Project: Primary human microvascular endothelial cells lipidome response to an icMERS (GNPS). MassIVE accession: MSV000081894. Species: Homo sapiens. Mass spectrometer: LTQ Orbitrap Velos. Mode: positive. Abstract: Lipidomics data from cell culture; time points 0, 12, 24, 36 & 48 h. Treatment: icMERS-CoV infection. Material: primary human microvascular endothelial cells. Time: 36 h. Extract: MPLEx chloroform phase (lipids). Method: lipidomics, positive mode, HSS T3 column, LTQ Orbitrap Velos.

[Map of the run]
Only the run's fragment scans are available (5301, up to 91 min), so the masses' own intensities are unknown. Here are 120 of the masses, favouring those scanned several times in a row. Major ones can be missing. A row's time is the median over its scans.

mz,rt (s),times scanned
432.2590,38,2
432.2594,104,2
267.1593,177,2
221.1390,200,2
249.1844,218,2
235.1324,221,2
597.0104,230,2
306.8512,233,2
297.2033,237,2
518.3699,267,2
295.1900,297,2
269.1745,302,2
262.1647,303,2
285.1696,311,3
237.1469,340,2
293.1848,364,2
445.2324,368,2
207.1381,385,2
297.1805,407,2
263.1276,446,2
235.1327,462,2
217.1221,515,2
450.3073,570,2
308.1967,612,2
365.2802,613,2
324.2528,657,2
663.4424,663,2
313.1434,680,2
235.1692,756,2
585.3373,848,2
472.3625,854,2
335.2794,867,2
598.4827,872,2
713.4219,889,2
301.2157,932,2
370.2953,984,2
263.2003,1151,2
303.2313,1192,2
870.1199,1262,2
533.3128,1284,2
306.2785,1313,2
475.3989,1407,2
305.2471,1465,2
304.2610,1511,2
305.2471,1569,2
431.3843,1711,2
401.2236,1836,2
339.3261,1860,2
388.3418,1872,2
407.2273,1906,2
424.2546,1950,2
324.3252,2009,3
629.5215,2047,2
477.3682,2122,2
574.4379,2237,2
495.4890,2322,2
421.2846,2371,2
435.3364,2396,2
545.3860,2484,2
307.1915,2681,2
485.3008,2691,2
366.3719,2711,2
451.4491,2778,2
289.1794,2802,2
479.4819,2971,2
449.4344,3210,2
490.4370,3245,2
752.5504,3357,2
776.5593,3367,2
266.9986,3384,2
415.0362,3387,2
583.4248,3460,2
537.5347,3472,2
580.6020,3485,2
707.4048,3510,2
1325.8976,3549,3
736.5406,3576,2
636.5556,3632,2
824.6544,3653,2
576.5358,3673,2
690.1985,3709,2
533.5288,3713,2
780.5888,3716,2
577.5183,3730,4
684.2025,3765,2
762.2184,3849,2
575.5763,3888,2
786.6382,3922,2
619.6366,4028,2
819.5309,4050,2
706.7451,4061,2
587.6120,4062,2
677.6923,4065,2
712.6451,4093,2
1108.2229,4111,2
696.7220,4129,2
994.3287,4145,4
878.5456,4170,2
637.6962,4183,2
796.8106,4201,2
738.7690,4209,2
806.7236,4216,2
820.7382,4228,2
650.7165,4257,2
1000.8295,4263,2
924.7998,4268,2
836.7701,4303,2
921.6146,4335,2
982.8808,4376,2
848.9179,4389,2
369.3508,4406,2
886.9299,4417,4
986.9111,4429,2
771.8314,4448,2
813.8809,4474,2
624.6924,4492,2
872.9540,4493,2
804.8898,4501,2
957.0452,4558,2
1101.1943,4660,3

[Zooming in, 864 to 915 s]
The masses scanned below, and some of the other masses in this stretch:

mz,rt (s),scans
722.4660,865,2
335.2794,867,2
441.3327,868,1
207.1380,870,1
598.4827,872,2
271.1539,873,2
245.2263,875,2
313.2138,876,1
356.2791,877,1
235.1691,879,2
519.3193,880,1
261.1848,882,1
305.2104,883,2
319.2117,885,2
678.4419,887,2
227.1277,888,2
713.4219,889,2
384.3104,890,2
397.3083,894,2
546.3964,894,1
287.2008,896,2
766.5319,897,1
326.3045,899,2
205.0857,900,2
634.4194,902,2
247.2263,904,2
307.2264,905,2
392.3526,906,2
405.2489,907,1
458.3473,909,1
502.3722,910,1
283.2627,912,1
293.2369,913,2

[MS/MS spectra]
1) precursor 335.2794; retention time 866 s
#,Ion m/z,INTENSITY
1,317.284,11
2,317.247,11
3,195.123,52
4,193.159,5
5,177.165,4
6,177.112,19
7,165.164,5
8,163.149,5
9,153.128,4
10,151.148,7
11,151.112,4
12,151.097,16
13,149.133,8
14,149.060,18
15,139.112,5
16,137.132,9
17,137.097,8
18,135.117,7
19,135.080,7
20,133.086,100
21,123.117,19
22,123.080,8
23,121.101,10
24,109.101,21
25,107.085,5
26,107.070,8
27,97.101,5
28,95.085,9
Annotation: Ion C18H39O5+, likely [M+H]+ of C18H38O5; structure open. Confidence 0.94.
Fragment ions:
95.085: C7H11+
97.101: C7H13+
107.070: C4H11O3+
107.085: C8H11+
109.101: C8H13+
121.101: C9H13+
123.080: C8H11O+
123.117: C9H15+
135.080: C9H11O+
135.117: C10H15+
137.097: C9H13O+
137.132: C10H17+
139.112: C9H15O+
149.133: C11H17+
151.097: C6H15O4+
151.112: C10H15O+
151.148: C11H19+
153.128: C10H17O+
163.149: C12H19+
165.164: C12H21+
177.165: C13H21+
195.123: C8H19O5+
Structure candidates for C18H38O5 [M+H]+, most likely first:
2-[2-[2-(2-decoxyethoxy)ethoxy]ethoxy]ethanol, CCCCCCCCCCOCCOCCOCCOCCO (43%)
none of these (57%)

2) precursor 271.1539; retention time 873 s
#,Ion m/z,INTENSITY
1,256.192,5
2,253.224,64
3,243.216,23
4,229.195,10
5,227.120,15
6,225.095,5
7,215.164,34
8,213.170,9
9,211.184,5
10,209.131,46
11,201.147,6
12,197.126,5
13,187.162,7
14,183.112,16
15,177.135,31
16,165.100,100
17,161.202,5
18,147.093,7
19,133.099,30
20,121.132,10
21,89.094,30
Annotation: The ion is C14H23O5+. This scan alone may not settle the call. Some main peaks are unassigned, so the spectrum may be mixed.

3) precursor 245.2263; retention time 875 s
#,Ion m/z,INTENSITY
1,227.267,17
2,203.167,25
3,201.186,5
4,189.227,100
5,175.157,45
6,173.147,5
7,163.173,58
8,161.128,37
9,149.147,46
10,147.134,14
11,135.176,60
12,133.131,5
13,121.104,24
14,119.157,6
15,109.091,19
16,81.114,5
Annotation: The ion is C18H29+. This scan alone may not settle the call. Some main peaks are unassigned, so the spectrum may be mixed.

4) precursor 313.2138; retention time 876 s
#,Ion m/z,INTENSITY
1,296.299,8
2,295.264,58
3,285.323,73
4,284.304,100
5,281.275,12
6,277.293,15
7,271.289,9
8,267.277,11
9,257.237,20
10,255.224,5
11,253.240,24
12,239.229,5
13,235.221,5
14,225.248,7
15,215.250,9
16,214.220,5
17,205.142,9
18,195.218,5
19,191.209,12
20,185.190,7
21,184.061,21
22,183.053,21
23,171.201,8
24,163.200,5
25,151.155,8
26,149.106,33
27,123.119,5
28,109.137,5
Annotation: Tentative composition C19H30NaO2+. This ion alone may not settle the call. Some main peaks are unassigned, so the spectrum may be mixed.

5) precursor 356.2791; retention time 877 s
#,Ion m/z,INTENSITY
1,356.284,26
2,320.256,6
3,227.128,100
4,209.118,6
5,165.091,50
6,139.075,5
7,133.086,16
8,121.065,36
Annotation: The ion is C20H38NO4+. Confidence 1.00.
Fragment ions:
121.065: C8H9O+
139.075: C8H11O2+
165.091: C10H13O2+
227.128: C12H19O4+

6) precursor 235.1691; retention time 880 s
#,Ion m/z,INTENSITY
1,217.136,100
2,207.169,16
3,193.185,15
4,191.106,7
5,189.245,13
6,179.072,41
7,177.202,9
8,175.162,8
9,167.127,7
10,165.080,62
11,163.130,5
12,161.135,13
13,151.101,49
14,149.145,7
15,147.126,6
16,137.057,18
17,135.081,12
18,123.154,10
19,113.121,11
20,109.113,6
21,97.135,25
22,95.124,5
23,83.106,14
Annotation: Tentative composition C15H23O2+. This scan alone may not settle the call. Some main peaks are unassigned, so the spectrum may be mixed.

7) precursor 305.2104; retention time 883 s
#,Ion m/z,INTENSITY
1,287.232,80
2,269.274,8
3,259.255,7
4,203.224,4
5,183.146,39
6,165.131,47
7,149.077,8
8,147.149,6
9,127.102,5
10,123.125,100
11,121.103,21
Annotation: The ion is C19H29O3+. This scan alone may not settle the call. Some main peaks are unassigned, so the spectrum may be mixed.

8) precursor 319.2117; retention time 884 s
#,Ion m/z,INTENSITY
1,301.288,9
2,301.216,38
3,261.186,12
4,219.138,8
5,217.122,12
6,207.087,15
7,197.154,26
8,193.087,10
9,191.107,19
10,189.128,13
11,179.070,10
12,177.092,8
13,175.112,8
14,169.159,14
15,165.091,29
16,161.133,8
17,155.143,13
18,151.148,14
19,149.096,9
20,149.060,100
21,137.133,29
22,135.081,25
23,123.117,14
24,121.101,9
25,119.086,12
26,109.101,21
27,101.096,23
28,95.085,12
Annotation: Fragments with one fitting formula: 169.159 C11H21O+, 155.143 C10H19O+, 151.148 C11H19+, 137.133 C10H17+, 123.117 C9H15+, 119.086 C9H11+, 109.101 C8H13+, 95.085 C7H11+.

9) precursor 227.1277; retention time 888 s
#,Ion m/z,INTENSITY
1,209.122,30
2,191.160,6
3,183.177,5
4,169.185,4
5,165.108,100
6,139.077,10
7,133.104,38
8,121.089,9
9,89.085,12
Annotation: The ion is C12H19O4+. This scan alone may not settle the call. Some main peaks are unassigned, so the spectrum may be mixed.

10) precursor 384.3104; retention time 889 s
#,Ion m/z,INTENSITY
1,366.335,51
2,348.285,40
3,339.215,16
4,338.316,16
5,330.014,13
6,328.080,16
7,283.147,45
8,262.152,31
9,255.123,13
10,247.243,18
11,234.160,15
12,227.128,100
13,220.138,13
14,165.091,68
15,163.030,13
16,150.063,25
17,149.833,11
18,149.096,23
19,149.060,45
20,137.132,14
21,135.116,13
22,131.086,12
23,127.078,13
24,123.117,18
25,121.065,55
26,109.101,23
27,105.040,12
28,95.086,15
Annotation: Tentative composition C22H42NO4+. Confidence 0.58.
Fragment ions:
95.086: C7H11+
109.101: C8H13+
121.065: C8H9O+
123.117: C9H15+
131.086: C10H11+
135.116: C10H15+
137.132: C10H17+
149.060: C9H9O2+
149.096: C10H13O+
165.091: C10H13O2+
227.128: C12H19O4+
247.243: C18H31+

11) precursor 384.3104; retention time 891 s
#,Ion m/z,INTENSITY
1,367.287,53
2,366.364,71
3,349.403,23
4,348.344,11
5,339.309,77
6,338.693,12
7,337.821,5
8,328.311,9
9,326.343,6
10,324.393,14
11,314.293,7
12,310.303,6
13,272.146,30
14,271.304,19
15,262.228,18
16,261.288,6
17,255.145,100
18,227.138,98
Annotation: Tentative composition C22H42NO4+. Some main peaks are unassigned, so the spectrum may be mixed.

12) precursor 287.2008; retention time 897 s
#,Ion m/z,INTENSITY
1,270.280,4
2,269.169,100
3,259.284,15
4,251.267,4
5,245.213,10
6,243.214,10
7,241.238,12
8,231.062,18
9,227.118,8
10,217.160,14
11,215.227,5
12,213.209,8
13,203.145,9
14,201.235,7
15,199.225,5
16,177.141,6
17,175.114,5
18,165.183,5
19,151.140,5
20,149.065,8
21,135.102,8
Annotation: The ion is C19H27O2+. This scan alone may not settle the call. Some main peaks are unassigned, so the spectrum may be mixed.

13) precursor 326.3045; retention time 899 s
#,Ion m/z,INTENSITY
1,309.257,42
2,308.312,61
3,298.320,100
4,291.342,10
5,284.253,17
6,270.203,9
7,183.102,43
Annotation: Tentative composition C20H40NO2+. Some main peaks are unassigned, so the spectrum may be mixed.

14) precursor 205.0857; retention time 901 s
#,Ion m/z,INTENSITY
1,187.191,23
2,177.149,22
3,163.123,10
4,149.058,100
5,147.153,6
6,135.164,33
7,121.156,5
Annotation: Tentative composition C12H13O3+. This scan alone may not settle the call.

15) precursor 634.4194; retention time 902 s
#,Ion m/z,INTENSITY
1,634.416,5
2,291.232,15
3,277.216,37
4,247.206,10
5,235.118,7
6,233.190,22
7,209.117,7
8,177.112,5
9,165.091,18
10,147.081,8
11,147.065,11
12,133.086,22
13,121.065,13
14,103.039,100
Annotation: Ion C32H60NO11+, likely [M+NH4]+ of C32H56O11; structure open. Confidence 0.92.
Fragment ions:
103.039: C4H7O3+
121.065: C8H9O+
133.086: C6H13O3+
147.065: C6H11O4+
147.081: C10H11O+
165.091: C10H13O2+
177.112: C8H17O4+
209.117: C12H17O3+
233.190: C16H25O+
235.118: C10H19O6+
247.206: C17H27O+
277.216: C18H29O2+
291.232: C19H31O2+
634.416: C32H60NO11+ (precursor)
Structure candidates for C32H56O11 [M+NH4]+, most likely first:
CC(C)(C)CC(C)(C)c1ccc(OCCOCCOCCOCCOCCOCCOCCOCCOCC(=O)O)cc1 (in silico) (16%)
CCCCCCCCc1ccc(OCCOCCOCCOCCOCCOCCOCCOCCOCC(=O)O)cc1 (7%)
CCCCCCCCc1ccccc1OCCOCCOCCOCCOCCOCCOCCOCCOCC(=O)O (4%)
none of these (73%)

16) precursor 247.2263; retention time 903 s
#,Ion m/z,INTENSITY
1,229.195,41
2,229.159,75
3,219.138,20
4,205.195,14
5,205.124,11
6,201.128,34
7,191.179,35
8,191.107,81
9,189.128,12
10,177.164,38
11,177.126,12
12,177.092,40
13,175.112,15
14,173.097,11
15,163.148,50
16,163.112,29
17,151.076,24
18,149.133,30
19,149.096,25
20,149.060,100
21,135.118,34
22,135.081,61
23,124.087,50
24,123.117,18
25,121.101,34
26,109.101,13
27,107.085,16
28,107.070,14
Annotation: Fragments with one fitting formula: 107.070 C4H11O3+.

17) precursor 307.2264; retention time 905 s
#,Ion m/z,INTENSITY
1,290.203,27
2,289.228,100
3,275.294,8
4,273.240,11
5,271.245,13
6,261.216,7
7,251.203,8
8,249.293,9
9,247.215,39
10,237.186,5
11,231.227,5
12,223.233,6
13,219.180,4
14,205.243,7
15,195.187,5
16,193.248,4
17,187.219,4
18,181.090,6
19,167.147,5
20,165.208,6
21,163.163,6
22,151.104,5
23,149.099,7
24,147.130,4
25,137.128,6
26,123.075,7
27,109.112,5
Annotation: The ion is C19H31O3+. This scan alone may not settle the call. Some main peaks are unassigned, so the spectrum may be mixed.

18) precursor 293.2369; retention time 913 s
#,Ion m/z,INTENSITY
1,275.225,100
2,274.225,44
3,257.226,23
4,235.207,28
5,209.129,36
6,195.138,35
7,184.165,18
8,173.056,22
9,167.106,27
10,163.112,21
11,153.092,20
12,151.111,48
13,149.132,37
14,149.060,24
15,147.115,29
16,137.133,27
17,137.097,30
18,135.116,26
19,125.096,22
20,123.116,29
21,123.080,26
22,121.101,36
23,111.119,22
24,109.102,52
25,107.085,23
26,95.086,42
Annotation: Unknown.

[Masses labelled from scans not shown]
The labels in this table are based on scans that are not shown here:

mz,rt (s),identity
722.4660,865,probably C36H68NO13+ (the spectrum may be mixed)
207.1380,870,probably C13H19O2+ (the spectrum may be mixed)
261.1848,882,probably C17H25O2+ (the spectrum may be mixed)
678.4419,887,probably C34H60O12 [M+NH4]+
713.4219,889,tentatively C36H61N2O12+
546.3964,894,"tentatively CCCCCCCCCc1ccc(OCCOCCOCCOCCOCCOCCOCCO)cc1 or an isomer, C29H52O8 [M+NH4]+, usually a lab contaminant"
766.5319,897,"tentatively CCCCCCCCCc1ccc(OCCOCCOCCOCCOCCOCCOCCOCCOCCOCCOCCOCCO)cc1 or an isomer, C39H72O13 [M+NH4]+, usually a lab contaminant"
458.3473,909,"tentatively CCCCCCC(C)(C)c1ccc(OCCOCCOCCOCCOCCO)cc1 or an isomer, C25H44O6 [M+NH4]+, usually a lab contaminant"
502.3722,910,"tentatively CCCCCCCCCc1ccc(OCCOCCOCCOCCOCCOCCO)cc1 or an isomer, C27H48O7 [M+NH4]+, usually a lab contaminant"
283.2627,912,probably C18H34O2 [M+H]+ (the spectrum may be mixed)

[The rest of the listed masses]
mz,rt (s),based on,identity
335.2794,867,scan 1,probably C18H38O5 [M+H]+
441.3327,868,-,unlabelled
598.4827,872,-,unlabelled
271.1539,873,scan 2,probably C14H23O5+ (the spectrum may be mixed)
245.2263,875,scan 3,probably C18H29+ (the spectrum may be mixed)
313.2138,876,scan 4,tentatively C19H30NaO2+ (the spectrum may be mixed)
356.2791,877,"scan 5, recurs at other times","C20H38NO4+ (perhaps background, or a peak's tail)"
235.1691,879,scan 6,tentatively C15H23O2+ (the spectrum may be mixed)
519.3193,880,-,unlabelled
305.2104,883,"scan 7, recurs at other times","probably C19H29O3+ (the spectrum may be mixed) (perhaps background, or a peak's tail)"
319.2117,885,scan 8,unlabelled
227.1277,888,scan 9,probably C12H19O4+ (the spectrum may be mixed)
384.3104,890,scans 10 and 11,tentatively C22H42NO4+
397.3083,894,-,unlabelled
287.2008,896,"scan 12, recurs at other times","probably C19H27O2+ (the spectrum may be mixed) (perhaps background, or a peak's tail)"
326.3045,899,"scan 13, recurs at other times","tentatively C20H40NO2+ (the spectrum may be mixed) (perhaps background, or a peak's tail)"
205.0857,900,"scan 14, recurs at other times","tentatively C12H13O3+ (perhaps background, or a peak's tail)"
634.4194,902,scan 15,probably C32H56O11 [M+NH4]+
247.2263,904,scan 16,unlabelled
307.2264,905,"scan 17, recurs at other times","probably C19H31O3+ (the spectrum may be mixed) (perhaps background, or a peak's tail)"
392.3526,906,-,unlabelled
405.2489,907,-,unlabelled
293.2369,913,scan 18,unlabelled